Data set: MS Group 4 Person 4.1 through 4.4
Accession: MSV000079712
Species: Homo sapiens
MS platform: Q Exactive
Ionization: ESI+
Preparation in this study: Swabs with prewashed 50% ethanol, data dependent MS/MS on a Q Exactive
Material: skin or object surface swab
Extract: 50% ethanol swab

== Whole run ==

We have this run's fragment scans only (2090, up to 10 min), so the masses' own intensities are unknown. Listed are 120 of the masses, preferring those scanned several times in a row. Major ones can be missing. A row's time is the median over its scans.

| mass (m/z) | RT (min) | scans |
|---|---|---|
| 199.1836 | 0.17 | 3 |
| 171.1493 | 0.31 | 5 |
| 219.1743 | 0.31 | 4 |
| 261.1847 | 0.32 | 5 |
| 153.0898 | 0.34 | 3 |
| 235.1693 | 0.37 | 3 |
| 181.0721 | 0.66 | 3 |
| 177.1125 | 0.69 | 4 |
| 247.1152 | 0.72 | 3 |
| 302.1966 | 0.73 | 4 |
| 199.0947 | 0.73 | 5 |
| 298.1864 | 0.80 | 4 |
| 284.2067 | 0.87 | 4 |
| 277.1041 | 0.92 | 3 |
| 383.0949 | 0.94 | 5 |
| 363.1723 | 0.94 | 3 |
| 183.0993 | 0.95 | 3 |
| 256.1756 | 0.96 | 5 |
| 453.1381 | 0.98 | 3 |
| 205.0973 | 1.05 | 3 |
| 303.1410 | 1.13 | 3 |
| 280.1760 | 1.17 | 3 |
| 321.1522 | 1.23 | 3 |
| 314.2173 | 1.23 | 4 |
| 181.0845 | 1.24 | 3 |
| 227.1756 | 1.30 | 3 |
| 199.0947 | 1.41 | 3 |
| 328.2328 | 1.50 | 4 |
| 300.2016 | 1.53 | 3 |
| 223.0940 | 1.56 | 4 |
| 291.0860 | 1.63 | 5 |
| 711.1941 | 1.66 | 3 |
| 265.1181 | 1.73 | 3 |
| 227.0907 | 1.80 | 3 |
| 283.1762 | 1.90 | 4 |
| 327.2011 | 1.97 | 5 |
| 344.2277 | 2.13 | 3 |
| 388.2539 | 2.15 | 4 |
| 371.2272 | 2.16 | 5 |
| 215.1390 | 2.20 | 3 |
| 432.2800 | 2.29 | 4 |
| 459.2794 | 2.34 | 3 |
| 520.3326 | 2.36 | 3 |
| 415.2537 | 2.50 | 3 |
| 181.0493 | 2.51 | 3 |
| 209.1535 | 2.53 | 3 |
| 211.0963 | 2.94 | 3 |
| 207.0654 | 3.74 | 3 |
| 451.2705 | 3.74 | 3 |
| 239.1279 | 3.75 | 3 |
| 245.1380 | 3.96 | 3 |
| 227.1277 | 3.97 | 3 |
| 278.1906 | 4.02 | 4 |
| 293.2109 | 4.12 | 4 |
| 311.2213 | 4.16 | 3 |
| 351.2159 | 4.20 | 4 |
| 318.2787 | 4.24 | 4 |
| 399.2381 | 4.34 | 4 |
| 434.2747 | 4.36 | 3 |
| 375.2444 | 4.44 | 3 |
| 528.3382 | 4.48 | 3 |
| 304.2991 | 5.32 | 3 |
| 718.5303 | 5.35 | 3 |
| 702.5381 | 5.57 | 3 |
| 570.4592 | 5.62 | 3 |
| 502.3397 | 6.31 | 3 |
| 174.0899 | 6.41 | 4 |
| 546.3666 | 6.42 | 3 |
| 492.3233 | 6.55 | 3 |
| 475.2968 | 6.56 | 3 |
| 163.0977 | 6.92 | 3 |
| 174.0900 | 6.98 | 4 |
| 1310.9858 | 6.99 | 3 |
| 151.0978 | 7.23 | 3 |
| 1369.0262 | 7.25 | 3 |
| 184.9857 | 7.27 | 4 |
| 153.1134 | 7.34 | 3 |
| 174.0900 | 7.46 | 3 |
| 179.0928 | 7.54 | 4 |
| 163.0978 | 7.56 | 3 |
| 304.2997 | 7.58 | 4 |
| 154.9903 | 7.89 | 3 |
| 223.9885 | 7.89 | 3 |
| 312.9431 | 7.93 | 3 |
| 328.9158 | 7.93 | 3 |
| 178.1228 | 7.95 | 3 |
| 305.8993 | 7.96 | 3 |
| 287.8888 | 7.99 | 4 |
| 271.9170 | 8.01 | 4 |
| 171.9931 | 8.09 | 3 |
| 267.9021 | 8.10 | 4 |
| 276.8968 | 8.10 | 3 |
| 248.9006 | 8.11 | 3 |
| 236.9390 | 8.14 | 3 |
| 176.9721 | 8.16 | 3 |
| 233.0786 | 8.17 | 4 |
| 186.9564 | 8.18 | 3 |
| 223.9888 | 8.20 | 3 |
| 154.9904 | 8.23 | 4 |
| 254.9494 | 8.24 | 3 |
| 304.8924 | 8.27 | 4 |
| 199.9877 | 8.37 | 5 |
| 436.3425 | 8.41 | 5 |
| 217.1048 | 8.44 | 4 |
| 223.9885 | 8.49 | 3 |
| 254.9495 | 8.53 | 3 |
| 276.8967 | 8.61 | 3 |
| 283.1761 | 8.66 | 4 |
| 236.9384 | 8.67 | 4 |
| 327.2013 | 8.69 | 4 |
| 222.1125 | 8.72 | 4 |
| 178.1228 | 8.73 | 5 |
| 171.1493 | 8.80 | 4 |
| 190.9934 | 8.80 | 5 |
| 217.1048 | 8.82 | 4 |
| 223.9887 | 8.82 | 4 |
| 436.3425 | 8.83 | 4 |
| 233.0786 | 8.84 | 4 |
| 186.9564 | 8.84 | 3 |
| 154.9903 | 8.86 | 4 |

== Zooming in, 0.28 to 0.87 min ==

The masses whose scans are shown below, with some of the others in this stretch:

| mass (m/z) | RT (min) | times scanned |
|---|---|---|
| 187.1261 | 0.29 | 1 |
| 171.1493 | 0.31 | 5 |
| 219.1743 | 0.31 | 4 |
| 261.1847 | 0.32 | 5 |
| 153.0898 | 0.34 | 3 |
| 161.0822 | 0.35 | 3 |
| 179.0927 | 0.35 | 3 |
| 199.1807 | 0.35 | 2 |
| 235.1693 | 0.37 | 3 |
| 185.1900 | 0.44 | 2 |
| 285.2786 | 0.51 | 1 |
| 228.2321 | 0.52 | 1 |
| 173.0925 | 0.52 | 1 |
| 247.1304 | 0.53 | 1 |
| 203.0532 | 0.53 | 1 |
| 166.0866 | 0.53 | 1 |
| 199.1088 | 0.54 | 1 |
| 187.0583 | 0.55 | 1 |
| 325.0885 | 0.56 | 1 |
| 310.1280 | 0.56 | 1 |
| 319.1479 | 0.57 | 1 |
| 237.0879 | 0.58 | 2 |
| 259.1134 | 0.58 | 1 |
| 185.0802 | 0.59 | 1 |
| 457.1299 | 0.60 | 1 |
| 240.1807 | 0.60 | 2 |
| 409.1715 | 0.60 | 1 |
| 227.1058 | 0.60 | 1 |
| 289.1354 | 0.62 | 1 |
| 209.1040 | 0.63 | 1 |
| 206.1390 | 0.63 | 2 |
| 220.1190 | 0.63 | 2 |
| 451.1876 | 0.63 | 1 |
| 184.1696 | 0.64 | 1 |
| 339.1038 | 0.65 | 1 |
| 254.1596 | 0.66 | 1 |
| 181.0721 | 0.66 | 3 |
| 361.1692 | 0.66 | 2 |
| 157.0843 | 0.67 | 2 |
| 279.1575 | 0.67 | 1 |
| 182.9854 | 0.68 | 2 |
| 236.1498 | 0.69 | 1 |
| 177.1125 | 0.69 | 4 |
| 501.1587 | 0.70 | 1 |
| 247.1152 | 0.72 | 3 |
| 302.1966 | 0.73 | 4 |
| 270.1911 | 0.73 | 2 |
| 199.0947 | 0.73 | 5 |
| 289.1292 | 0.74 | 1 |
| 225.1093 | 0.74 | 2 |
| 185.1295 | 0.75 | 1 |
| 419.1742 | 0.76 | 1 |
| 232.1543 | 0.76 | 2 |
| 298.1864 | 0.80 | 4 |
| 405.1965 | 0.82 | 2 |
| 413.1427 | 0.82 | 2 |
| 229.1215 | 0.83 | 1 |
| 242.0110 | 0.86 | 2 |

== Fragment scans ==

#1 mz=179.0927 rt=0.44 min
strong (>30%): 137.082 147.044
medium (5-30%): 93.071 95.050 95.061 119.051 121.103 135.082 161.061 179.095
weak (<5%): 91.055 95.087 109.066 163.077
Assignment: Tentative composition C8H11N4O+. A better scan would help confirm this. (p = 0.78).
Assigned peaks: 95.061 C5H7N2+ loss of C3H4N2O; 137.082 C6H9N4+ loss of C2H2O; 179.095 C8H11N4O+ (precursor)

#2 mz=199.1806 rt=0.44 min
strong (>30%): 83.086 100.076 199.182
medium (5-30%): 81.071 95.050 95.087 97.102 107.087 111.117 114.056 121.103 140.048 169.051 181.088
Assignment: Tentative composition C11H23N2O+. The call may need more than this one scan.

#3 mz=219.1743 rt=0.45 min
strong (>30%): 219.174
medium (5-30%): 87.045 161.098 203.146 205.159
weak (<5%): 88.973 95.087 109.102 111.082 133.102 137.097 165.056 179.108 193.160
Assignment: Tentative composition C15H23O+.

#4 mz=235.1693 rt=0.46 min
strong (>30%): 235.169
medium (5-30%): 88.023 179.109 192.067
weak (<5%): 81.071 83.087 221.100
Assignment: Composition C15H23O2+; not identified further. A better scan would help confirm this.

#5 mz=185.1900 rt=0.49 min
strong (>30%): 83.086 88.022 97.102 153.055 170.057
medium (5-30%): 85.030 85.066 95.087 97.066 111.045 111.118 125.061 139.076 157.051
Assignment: Ion C12H25O+, likely [M+H]+ of C12H24O; structure open. Much of the strong signal is not assigned to this ion.

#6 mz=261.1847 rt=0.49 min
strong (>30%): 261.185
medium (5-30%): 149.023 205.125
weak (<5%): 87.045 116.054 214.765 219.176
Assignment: Tentative composition C17H25O2+. The call may need more than this one scan.

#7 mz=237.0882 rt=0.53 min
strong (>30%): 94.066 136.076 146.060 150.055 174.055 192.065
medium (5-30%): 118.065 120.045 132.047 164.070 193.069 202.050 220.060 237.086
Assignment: Likely calcium adduct ion: CaC7H19NO5+. (p = 0.56)

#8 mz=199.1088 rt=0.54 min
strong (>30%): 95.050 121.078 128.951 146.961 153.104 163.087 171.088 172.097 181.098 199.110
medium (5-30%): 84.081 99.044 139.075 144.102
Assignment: Precursor loses H2O to 181.098, HCN to 172.097, CH2O2 to 153.104. Fragments with one fitting formula: 172.097 C8H14NO3+, 144.102 C7H14NO2+, 99.044 C5H7O2+, 95.050 C6H7O+, 84.081 C5H10N+. No formula scored well. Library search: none.

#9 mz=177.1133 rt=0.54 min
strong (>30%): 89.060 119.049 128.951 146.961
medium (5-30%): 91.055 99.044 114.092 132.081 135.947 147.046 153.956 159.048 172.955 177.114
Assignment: Possibly a dimer of the ion at 89.060. Fragments with one fitting formula: 132.081 C9H10N+, 114.092 C6H12NO+, 89.060 C4H9O2+. No formula scored well. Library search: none.

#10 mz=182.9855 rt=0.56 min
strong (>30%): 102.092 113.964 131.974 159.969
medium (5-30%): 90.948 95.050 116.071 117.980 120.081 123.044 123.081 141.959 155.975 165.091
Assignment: Likely iron adduct ion: FeC5H7N2O2+. (p = 0.70)

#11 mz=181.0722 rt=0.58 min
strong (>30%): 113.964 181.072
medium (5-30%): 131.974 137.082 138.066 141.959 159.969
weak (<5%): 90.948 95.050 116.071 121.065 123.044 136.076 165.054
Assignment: Tentative composition C7H9N4O2+.

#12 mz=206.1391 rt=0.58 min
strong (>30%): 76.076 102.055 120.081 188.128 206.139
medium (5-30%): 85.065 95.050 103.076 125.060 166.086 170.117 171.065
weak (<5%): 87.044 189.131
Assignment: Likely Dexpanthenol, CC(C)(CO)C(O)C(=O)NCCCO (C9H19NO4, [M+H]+). (p = 0.80). Likely class: Fatty Acyls.
Assigned peaks: 76.076 C3H10NO+; 85.065 C5H9O+; 87.044 C4H7O2+; 95.050 C6H7O+; 102.055 C4H8NO2+ from *C(=O)NCCCO; 103.076 C5H11O2+ from *C(O)C(C)(C)CO; 120.081 C8H10N+; 125.060 C7H9O2+; 170.117 C9H16NO2+ loss of 2 H2O; 188.128 C9H18NO3+ loss of H2O; 206.139 C9H20NO4+ (precursor)
Structure candidates for C9H19NO4 [M+H]+, most likely first: Dexpanthenol, CC(C)(CO)C(O)C(=O)NCCCO 0.80; none of these 0.20

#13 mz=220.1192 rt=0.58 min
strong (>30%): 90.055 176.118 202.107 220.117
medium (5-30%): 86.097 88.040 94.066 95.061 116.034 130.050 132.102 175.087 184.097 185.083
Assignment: Tentatively pantothenic acid, CC(C)(CO)C(O)C(=O)NCCC(=O)O (C9H17NO5, [M+H]+). (p = 0.52).
Assigned peaks: 86.097 C5H12N+; 88.040 C3H6NO2+; 90.055 C3H8NO2+; 94.066 C6H8N+; 116.034 C4H6NO3+; 130.050 C5H8NO3+ loss of C4H10O2; 132.102 C6H14NO2+ loss of C3H4O3; 184.097 C9H14NO3+ loss of 2 H2O; 202.107 C9H16NO4+ loss of H2O; 220.117 C9H18NO5+ (precursor)
Structure candidates for C9H17NO5 [M+H]+, most likely first: pantothenic acid, CC(C)(CO)C(O)C(=O)NCCC(=O)O 0.52; 3-[(3,5-dihydroxy-3-methylpentanoyl)amino]propanoic acid, CC(O)(CCO)CC(=O)NCCC(=O)O 0.09; 3-[(2,4-dihydroxy-4-methylpentanoyl)amino]propanoic acid, CC(C)(O)CC(O)C(=O)NCCC(=O)O 0.06; none of these 0.33

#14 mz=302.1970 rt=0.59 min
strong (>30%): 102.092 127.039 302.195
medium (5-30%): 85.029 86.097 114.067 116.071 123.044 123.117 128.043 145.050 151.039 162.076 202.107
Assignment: Tentatively CC1(C)CC(OC(=O)CCC(=O)O)CC(C)(C)N1CCO (C15H27NO5, [M+H]+). A better scan would help confirm this. (p = 0.63).
Assigned peaks: 85.029 C4H5O2+; 86.097 C5H12N+; 102.092 C5H12NO+; 116.071 C5H10NO2+; 123.044 C7H7O2+; 123.117 C9H15+; 127.039 C6H7O3+; 145.050 C6H9O4+; 151.039 C8H7O3+; 162.076 C6H12NO4+; 202.107 C9H16NO4+; 302.195 C15H28NO5+ (precursor)
Structure candidates for C15H27NO5 [M+H]+, most likely first: CC1(C)CC(OC(=O)CCC(=O)O)CC(C)(C)N1CCO 0.63; none of these 0.37

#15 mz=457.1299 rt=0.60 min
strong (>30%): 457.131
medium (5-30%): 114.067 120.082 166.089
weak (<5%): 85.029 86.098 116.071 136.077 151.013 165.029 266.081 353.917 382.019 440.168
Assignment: Fragments with one fitting formula: 116.071 C5H10NO2+, 85.029 C4H5O2+. No formula scored well. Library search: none.

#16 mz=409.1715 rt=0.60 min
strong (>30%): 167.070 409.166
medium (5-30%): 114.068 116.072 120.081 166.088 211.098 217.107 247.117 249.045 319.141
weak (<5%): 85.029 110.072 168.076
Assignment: Fragments with one fitting formula: 120.081 C8H10N+. No formula scored well. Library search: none.

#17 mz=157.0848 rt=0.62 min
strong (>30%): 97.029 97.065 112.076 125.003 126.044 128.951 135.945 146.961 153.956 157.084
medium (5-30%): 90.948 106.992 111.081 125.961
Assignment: Precursor loses CH5N to 126.044. Fragments with one fitting formula: 112.076 C6H10NO+, 111.081 C7H11O+, 97.065 C6H9O+, 97.029 C5H5O2+. No formula scored well. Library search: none.

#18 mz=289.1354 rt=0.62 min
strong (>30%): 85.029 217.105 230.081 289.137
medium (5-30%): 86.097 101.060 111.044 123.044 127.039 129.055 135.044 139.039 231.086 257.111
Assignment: Precursor loses CH4O to 257.111. Fragments with one fitting formula: 101.060 C5H9O2+, 86.097 C5H12N+, 85.029 C4H5O2+. No formula scored well. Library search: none.

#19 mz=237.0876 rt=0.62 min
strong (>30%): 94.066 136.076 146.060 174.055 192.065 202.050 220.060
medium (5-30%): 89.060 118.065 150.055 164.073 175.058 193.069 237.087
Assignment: Likely calcium adduct ion: CaC7H19NO5+. (p = 0.56)

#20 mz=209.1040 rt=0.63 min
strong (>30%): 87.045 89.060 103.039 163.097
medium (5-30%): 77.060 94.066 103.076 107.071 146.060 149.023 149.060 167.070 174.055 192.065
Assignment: Fragments with one fitting formula: 107.071 C4H11O3+, 103.076 C5H11O2+, 103.039 C4H7O3+, 94.066 C6H8N+, 89.060 C4H9O2+, 87.045 C4H7O2+, 77.060 C3H9O2+. No formula scored well. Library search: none.

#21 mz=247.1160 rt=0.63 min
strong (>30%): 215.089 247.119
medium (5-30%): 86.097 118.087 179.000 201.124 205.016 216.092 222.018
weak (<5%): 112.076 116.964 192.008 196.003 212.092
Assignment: Likely calcium adduct ion: CaC9H23N2OS+. (p = 0.56)

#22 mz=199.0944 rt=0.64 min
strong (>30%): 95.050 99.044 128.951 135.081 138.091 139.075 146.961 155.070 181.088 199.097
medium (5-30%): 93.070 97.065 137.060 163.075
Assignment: No formula scored well. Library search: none.

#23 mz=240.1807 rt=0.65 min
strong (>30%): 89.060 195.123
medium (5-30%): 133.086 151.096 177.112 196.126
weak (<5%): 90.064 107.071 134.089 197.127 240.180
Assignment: Likely 3,6,9,12-Tetraoxatetradecan-1-ol, CCOCCOCCOCCOCCO (C10H22O5, [M+NH4]+). (p = 0.73). Likely class: Organooxygen compounds.
Assigned peaks: 89.060 C4H9O2+; 107.071 C4H11O3+ from *OCCOCCO; 151.096 C6H15O4+ from *OCCOCCOCCO; 195.123 C8H19O5+ loss of C2H7N; 240.180 C10H26NO5+ (precursor)
Structure candidates for C10H22O5 [M+NH4]+, most likely first: 3,6,9,12-Tetraoxatetradecan-1-ol, CCOCCOCCOCCOCCO 0.73; none of these 0.27

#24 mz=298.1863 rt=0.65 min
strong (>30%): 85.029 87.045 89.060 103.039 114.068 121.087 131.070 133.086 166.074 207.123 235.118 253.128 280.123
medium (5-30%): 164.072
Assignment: Tentative composition C12H28NO7+. (p = 0.59).
Assigned peaks: 85.029 C4H5O2+; 87.045 C4H7O2+; 89.060 C4H9O2+; 103.039 C4H7O3+; 131.070 C6H11O3+; 207.123 C9H19O5+ loss of C3H9NO2; 235.118 C10H19O6+; 253.128 C10H21O7+ loss of C2H7N

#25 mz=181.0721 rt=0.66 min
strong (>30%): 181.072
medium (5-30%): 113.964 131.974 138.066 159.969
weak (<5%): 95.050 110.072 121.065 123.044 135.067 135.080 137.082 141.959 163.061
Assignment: Tentative composition C7H9N4O2+.

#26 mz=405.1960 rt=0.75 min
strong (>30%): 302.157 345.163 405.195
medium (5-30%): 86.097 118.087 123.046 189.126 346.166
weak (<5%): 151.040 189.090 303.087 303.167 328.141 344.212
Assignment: Fragments with one fitting formula: 118.087 C5H12NO2+, 86.097 C5H12N+. No formula scored well. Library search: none.

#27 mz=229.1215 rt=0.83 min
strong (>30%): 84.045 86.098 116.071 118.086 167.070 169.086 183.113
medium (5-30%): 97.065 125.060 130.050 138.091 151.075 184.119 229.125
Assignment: Precursor loses C6H6 to 151.075. Fragments with one fitting formula: 125.060 C7H9O2+, 97.065 C6H9O+. No formula scored well. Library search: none.

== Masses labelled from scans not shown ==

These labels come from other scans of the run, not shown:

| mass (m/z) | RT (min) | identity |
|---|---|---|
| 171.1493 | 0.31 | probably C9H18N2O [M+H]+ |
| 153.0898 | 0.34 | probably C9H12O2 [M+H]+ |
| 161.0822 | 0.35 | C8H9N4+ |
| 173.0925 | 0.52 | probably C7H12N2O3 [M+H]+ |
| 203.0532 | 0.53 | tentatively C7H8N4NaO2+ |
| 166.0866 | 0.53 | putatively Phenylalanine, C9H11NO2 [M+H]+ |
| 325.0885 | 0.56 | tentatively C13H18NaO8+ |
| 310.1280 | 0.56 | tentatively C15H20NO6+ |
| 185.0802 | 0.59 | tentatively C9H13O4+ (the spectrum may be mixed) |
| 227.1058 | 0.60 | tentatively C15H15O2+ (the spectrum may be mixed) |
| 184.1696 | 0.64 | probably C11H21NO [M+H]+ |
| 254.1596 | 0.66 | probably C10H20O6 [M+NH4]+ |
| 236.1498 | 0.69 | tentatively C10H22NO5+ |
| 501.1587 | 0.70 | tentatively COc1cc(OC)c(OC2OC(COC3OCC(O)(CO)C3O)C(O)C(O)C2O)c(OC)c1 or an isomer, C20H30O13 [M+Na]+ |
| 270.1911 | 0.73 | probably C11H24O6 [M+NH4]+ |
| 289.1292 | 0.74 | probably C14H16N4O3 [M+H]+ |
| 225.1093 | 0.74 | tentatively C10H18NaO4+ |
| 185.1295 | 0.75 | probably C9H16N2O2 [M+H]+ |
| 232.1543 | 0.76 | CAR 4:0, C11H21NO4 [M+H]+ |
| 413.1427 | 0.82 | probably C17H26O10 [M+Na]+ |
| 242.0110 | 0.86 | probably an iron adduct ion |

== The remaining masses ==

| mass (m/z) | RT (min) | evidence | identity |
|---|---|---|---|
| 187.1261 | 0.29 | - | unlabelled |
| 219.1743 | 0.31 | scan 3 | tentatively C15H23O+ |
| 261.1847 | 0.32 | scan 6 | tentatively C17H25O2+ |
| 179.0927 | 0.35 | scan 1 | tentatively C8H11N4O+ |
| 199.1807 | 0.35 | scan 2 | tentatively C11H23N2O+ |
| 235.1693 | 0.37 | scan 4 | probably C15H23O2+ |
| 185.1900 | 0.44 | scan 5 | probably C12H24O [M+H]+ (the spectrum may be mixed) |
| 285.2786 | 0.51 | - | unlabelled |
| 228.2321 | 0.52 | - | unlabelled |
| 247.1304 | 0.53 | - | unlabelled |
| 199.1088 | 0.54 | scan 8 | unlabelled |
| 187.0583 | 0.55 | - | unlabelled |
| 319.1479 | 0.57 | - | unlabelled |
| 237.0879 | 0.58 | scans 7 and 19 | probably a calcium adduct ion |
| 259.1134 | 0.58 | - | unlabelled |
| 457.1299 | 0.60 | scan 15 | unlabelled |
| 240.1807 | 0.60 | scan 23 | likely 3,6,9,12-Tetraoxatetradecan-1-ol, C10H22O5 [M+NH4]+, usually a lab contaminant |
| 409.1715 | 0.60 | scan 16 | unlabelled |
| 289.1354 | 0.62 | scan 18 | unlabelled |
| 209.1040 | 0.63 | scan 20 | unlabelled |
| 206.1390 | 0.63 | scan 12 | likely Dexpanthenol, C9H19NO4 [M+H]+ |
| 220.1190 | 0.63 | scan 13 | tentatively pantothenic acid, C9H17NO5 [M+H]+ |
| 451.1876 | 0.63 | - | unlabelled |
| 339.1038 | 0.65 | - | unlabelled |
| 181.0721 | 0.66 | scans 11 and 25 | tentatively C7H9N4O2+ |
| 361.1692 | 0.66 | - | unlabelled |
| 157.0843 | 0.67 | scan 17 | unlabelled |
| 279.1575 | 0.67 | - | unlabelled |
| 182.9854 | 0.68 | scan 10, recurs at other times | probably an iron adduct ion (perhaps background, or a peak's tail) |
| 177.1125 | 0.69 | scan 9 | unlabelled |
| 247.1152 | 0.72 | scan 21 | probably a calcium adduct ion |
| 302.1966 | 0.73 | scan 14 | tentatively CC1(C)CC(OC(=O)CCC(=O)O)CC(C)(C)N1CCO, C15H27NO5 [M+H]+, usually a lab contaminant |
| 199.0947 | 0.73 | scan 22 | unlabelled |
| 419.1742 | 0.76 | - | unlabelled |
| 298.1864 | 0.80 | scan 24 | tentatively C12H28NO7+ |
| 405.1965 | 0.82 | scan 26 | unlabelled |
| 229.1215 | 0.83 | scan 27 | unlabelled |